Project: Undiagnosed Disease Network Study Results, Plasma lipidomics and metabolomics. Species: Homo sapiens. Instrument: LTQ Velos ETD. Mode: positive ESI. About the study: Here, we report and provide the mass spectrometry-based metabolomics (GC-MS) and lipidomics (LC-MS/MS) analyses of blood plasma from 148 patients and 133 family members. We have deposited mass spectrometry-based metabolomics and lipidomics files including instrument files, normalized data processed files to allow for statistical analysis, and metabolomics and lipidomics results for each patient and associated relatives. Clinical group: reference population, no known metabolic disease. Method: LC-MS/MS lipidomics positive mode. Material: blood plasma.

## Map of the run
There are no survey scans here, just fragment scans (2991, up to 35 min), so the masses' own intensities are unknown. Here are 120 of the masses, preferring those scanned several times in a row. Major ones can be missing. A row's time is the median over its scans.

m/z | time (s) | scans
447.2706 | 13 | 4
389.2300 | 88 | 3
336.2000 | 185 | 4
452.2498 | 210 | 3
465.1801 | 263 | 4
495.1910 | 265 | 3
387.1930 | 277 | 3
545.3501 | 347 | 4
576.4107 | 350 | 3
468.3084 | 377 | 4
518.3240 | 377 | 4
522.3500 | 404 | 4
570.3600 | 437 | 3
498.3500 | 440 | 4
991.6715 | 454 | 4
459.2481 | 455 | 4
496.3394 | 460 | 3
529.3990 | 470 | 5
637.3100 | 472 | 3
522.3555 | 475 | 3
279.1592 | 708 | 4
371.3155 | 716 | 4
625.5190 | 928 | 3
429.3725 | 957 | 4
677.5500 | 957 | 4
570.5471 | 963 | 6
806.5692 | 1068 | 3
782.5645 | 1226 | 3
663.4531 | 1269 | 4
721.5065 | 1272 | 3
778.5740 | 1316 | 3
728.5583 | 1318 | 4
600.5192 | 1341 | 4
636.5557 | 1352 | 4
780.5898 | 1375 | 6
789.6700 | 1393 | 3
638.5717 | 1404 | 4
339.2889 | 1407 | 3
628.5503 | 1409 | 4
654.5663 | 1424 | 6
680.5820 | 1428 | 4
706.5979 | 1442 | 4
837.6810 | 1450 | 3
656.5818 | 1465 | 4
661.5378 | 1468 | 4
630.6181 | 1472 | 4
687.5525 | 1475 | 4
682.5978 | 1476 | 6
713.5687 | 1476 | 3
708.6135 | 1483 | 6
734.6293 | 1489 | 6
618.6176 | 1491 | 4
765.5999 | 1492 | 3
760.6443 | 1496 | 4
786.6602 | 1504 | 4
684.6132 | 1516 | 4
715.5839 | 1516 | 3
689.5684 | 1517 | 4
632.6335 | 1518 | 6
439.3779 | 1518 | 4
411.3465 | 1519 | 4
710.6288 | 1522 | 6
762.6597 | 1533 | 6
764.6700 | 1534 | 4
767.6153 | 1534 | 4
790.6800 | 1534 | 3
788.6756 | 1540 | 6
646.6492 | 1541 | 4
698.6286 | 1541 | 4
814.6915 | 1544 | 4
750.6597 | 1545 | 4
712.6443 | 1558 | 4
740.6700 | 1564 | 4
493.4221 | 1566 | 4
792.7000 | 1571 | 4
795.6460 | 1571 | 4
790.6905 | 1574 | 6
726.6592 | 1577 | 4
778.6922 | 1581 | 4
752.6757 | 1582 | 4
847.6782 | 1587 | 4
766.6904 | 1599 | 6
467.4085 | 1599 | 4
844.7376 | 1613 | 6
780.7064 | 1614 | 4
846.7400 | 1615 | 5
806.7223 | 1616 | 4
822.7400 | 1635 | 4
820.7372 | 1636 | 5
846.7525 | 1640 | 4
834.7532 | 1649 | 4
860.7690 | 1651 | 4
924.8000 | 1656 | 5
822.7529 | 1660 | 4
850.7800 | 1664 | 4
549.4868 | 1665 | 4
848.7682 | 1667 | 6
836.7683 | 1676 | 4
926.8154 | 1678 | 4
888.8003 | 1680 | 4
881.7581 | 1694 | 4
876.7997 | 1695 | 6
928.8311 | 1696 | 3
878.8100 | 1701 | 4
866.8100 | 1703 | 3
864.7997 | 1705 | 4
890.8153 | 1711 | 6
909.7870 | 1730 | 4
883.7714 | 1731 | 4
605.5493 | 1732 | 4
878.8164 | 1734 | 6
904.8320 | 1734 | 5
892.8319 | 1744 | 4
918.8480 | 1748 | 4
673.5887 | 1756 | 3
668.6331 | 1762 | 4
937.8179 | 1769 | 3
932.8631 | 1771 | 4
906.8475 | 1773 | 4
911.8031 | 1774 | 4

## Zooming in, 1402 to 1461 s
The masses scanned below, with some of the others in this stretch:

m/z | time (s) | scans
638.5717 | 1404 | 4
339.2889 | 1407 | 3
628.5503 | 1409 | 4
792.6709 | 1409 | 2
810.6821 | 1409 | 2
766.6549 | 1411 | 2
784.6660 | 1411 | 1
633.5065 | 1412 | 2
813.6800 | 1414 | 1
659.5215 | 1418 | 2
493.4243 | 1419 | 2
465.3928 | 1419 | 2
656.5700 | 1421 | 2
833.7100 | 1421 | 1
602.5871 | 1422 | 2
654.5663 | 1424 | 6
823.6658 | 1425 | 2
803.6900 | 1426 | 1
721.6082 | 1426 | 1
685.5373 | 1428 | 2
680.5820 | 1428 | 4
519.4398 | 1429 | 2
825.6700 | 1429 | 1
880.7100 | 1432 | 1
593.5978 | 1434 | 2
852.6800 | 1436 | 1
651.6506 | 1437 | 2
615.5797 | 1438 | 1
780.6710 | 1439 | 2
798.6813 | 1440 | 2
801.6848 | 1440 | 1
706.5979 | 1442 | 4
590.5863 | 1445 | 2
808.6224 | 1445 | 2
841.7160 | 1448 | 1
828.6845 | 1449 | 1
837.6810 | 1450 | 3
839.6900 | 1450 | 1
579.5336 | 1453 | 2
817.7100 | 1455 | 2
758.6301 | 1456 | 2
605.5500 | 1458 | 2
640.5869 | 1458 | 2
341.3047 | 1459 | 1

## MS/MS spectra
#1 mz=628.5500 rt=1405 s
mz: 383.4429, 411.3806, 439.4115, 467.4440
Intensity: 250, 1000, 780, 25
Composition C37H74NO6+; not identified further. This scan alone may not settle the call.

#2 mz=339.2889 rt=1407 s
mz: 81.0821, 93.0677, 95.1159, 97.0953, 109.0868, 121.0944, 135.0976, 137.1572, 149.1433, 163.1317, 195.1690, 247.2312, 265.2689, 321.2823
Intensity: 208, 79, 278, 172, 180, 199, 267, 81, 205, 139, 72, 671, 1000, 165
Composition C21H39O3+; not identified further. This scan alone may not settle the call. Some main peaks are unassigned, so the spectrum may be mixed.

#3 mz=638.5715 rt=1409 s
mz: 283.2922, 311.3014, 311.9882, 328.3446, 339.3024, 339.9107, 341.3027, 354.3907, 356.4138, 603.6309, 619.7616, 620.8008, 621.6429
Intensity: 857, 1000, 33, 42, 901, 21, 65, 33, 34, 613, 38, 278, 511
Composition C39H76NO5+; not identified further. This scan alone may not settle the call. Some main peaks are unassigned, so the spectrum may be mixed.

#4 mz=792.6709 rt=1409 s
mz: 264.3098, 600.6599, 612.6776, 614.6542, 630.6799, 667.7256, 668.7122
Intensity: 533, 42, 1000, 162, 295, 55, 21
Composition C48H90NO7+; not identified further. This scan alone may not settle the call.

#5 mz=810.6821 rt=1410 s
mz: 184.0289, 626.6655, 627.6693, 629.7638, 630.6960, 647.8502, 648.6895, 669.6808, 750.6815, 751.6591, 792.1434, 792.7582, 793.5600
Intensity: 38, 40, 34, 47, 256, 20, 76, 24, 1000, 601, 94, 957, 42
Composition C48H92NO8+; not identified further. This scan alone may not settle the call.

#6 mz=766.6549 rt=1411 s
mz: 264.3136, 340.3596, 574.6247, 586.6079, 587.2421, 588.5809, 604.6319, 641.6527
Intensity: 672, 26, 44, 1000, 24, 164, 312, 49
Composition C46H88NO7+; not identified further. This scan alone may not settle the call.

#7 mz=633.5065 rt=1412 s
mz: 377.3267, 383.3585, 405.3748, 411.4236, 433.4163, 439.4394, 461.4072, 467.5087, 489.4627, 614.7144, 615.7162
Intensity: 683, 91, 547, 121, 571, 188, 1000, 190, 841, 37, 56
Composition C37H70NaO6+; not identified further. This scan alone may not settle the call.

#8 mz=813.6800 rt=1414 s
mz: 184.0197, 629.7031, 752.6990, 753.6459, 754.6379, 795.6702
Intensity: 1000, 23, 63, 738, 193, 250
Tentative composition C47H94N2O6P+. This scan alone may not settle the call.

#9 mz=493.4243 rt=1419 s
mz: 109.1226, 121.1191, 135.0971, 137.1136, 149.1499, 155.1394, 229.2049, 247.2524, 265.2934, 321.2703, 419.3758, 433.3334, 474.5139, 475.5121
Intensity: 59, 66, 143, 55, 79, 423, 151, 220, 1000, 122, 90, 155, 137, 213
Composition C31H57O4+; not identified further. This scan alone may not settle the call. Some main peaks are unassigned, so the spectrum may be mixed.

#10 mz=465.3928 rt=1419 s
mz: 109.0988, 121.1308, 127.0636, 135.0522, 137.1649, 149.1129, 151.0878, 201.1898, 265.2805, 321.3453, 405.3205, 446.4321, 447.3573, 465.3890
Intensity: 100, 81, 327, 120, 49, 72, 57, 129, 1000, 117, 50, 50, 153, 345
Composition C29H53O4+; not identified further. This scan alone may not settle the call. Some main peaks are unassigned, so the spectrum may be mixed.

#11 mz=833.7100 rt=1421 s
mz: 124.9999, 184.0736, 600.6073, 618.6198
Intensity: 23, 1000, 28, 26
C47H98N2O7P+; most likely C47H97N2O7P as [M+H]+. No structure assigned. This scan alone may not settle the call. Confidence 0.83.
Fragment ions:
- 184.0736 C5H15NO4P+

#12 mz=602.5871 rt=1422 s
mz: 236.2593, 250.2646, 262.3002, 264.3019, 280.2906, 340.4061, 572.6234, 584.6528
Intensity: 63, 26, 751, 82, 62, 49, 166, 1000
Composition C40H76NO2+; not identified further. This scan alone may not settle the call. Some main peaks are unassigned, so the spectrum may be mixed.

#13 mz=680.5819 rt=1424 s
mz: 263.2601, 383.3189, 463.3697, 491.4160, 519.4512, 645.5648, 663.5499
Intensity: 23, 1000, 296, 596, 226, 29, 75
Composition C41H78NO6+; not identified further. This scan alone may not settle the call.

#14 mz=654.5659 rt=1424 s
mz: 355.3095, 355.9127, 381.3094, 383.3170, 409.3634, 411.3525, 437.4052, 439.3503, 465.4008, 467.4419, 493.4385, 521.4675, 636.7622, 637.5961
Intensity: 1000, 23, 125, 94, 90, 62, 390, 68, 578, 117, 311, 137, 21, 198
Tentative composition C39H76NO6+.

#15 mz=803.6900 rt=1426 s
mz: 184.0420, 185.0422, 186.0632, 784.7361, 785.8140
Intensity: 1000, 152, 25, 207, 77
Tentative composition C46H94N2O6P+. What was isolated is the M+2 isotope of that ion.

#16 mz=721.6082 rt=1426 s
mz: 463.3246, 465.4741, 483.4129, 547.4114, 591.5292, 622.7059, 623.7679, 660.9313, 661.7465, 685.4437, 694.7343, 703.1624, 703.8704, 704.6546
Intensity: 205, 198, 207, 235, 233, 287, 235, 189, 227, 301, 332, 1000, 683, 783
Composition C43H81N2O6+; not identified further. Another ion of the same compound would help confirm this.

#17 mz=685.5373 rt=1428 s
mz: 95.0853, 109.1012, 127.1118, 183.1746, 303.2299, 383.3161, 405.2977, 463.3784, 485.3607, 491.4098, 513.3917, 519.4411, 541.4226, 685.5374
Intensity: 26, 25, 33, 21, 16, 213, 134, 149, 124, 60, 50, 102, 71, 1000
Tentative composition C41H74NaO6+.
Fragment ions:
- 95.0853 C7H11+
- 109.1012 C8H13+
- 127.1118 C8H15O+
- 183.1746 C12H23O+
- 303.2299 C18H32NaO2+
- 383.3161 C23H43O4+
- 405.2977 C23H42NaO4+
- 463.3784 C29H51O4+
- 485.3607 C29H50NaO4+
- 491.4098 C31H55O4+
- 513.3917 C31H54NaO4+
- 519.4411 C33H59O4+
- 541.4226 C33H58NaO4+
- 685.5374 precursor

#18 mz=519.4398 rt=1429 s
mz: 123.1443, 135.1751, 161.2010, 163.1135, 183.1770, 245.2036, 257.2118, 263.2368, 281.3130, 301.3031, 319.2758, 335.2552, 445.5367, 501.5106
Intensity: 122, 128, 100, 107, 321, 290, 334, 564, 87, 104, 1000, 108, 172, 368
Tentative composition C33H59O4+. Some main peaks are unassigned, so the spectrum may be mixed.

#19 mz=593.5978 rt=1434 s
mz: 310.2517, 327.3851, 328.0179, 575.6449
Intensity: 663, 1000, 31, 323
Tentative composition C38H77N2O2+. This scan alone may not settle the call.

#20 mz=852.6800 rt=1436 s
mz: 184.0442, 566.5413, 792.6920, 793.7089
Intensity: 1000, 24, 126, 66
Tentative composition C50H95NO7P+. This scan alone may not settle the call. Confidence 0.66.

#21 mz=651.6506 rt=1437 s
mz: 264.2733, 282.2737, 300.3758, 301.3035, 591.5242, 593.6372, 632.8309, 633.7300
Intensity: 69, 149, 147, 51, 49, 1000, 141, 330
Reads as inorganic or metal-containing ion. This scan alone may not settle the call. Confidence 0.78.

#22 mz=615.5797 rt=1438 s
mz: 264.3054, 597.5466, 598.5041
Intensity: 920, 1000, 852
Composition C38H76N2NaO2+; not identified further. Another ion of the same compound would help confirm this.

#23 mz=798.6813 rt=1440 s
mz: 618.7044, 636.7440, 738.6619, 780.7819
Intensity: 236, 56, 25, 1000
Composition C47H92NO8+; not identified further. This scan alone may not settle the call. Some main peaks are unassigned, so the spectrum may be mixed.

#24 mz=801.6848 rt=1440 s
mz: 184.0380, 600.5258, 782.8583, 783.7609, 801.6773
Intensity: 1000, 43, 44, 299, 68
Tentative composition C46H94N2O6P+. This scan alone may not settle the call. Confidence 0.82.
Fragment ions:
- 184.0380 C4H11NO5P+
- 801.6773 precursor

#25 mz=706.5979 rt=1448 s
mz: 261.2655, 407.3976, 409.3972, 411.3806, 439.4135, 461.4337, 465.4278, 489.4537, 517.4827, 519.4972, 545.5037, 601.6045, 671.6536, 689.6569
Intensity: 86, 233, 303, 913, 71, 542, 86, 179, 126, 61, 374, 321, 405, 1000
Tentative composition C43H80NO6+. This scan alone may not settle the call.

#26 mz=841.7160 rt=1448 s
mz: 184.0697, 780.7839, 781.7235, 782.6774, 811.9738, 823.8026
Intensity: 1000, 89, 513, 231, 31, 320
Tentative composition C49H98N2O6P+.

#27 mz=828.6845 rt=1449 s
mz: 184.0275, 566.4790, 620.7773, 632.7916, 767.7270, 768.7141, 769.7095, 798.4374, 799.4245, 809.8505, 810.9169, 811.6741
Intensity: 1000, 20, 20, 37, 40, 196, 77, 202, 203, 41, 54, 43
Tentative composition C48H95NO7P+. This scan alone may not settle the call. Confidence 0.79.
Fragment ions:
- 184.0275 C8H9O3P+•

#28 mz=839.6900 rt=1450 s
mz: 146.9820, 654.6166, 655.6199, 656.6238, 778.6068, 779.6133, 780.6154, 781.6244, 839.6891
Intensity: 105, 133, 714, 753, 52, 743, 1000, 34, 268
Tentative composition C47H95N2NaO6P+. What was isolated is the M+2 isotope of that ion. Confidence 0.55.

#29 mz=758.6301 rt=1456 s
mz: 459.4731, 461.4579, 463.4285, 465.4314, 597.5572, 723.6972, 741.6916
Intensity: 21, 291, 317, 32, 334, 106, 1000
Composition C47H84NO6+; not identified further. This scan alone may not settle the call. Some main peaks are unassigned, so the spectrum may be mixed.

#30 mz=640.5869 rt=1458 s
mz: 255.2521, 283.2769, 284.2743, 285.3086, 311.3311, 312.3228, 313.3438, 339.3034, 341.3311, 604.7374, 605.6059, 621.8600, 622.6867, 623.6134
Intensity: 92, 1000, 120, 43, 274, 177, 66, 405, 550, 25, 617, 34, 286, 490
Tentative composition C39H78NO5+. Some main peaks are unassigned, so the spectrum may be mixed.

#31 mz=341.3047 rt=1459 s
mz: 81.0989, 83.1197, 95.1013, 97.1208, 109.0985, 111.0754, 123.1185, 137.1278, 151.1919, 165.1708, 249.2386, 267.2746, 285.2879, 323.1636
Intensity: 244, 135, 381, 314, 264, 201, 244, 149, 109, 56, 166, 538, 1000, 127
Composition C21H41O3+; not identified further. This scan alone may not settle the call. Some main peaks are unassigned, so the spectrum may be mixed.

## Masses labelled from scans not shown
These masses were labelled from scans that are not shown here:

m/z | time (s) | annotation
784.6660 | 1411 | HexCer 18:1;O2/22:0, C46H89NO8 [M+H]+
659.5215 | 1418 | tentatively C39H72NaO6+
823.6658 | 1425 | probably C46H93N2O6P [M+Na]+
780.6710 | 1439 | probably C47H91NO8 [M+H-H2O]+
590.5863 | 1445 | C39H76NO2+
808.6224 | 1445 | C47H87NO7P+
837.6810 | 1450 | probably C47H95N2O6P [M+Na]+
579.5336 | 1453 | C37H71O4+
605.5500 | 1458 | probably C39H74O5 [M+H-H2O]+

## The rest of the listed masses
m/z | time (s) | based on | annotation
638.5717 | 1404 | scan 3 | probably C39H76NO5+ (the spectrum may be mixed)
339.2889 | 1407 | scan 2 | probably C21H39O3+ (the spectrum may be mixed)
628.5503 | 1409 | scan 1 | probably C37H74NO6+
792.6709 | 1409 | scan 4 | probably C48H90NO7+
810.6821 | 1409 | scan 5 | probably C48H92NO8+
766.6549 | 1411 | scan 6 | probably C46H88NO7+
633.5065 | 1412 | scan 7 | probably C37H70NaO6+
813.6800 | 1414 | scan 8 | tentatively C47H94N2O6P+
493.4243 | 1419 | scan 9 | probably C31H57O4+ (the spectrum may be mixed)
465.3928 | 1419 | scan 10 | probably C29H53O4+ (the spectrum may be mixed)
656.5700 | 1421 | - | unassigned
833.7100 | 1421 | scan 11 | probably C47H97N2O7P [M+H]+
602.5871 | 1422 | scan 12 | probably C40H76NO2+ (the spectrum may be mixed)
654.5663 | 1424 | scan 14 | tentatively C39H76NO6+
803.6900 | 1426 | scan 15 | perhaps an isotope peak of C46H94N2O6P+
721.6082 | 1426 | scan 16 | probably C43H81N2O6+
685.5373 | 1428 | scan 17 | tentatively C41H74NaO6+
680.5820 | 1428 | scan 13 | probably C41H78NO6+
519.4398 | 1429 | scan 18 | tentatively C33H59O4+ (the spectrum may be mixed)
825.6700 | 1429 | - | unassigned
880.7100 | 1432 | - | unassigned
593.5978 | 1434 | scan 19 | tentatively C38H77N2O2+
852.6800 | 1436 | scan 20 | tentatively C50H95NO7P+
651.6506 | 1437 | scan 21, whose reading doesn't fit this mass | unassigned
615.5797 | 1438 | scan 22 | probably C38H76N2NaO2+
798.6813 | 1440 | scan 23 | probably C47H92NO8+ (the spectrum may be mixed)
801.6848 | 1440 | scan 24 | tentatively C46H94N2O6P+
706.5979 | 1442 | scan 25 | tentatively C43H80NO6+
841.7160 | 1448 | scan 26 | tentatively C49H98N2O6P+
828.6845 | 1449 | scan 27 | tentatively C48H95NO7P+
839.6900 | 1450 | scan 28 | perhaps an isotope peak of C47H95N2NaO6P+
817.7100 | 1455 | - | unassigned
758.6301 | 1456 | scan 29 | probably C47H84NO6+ (the spectrum may be mixed)
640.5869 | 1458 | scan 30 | tentatively C39H78NO5+ (the spectrum may be mixed)
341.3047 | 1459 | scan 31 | probably C21H41O3+ (the spectrum may be mixed)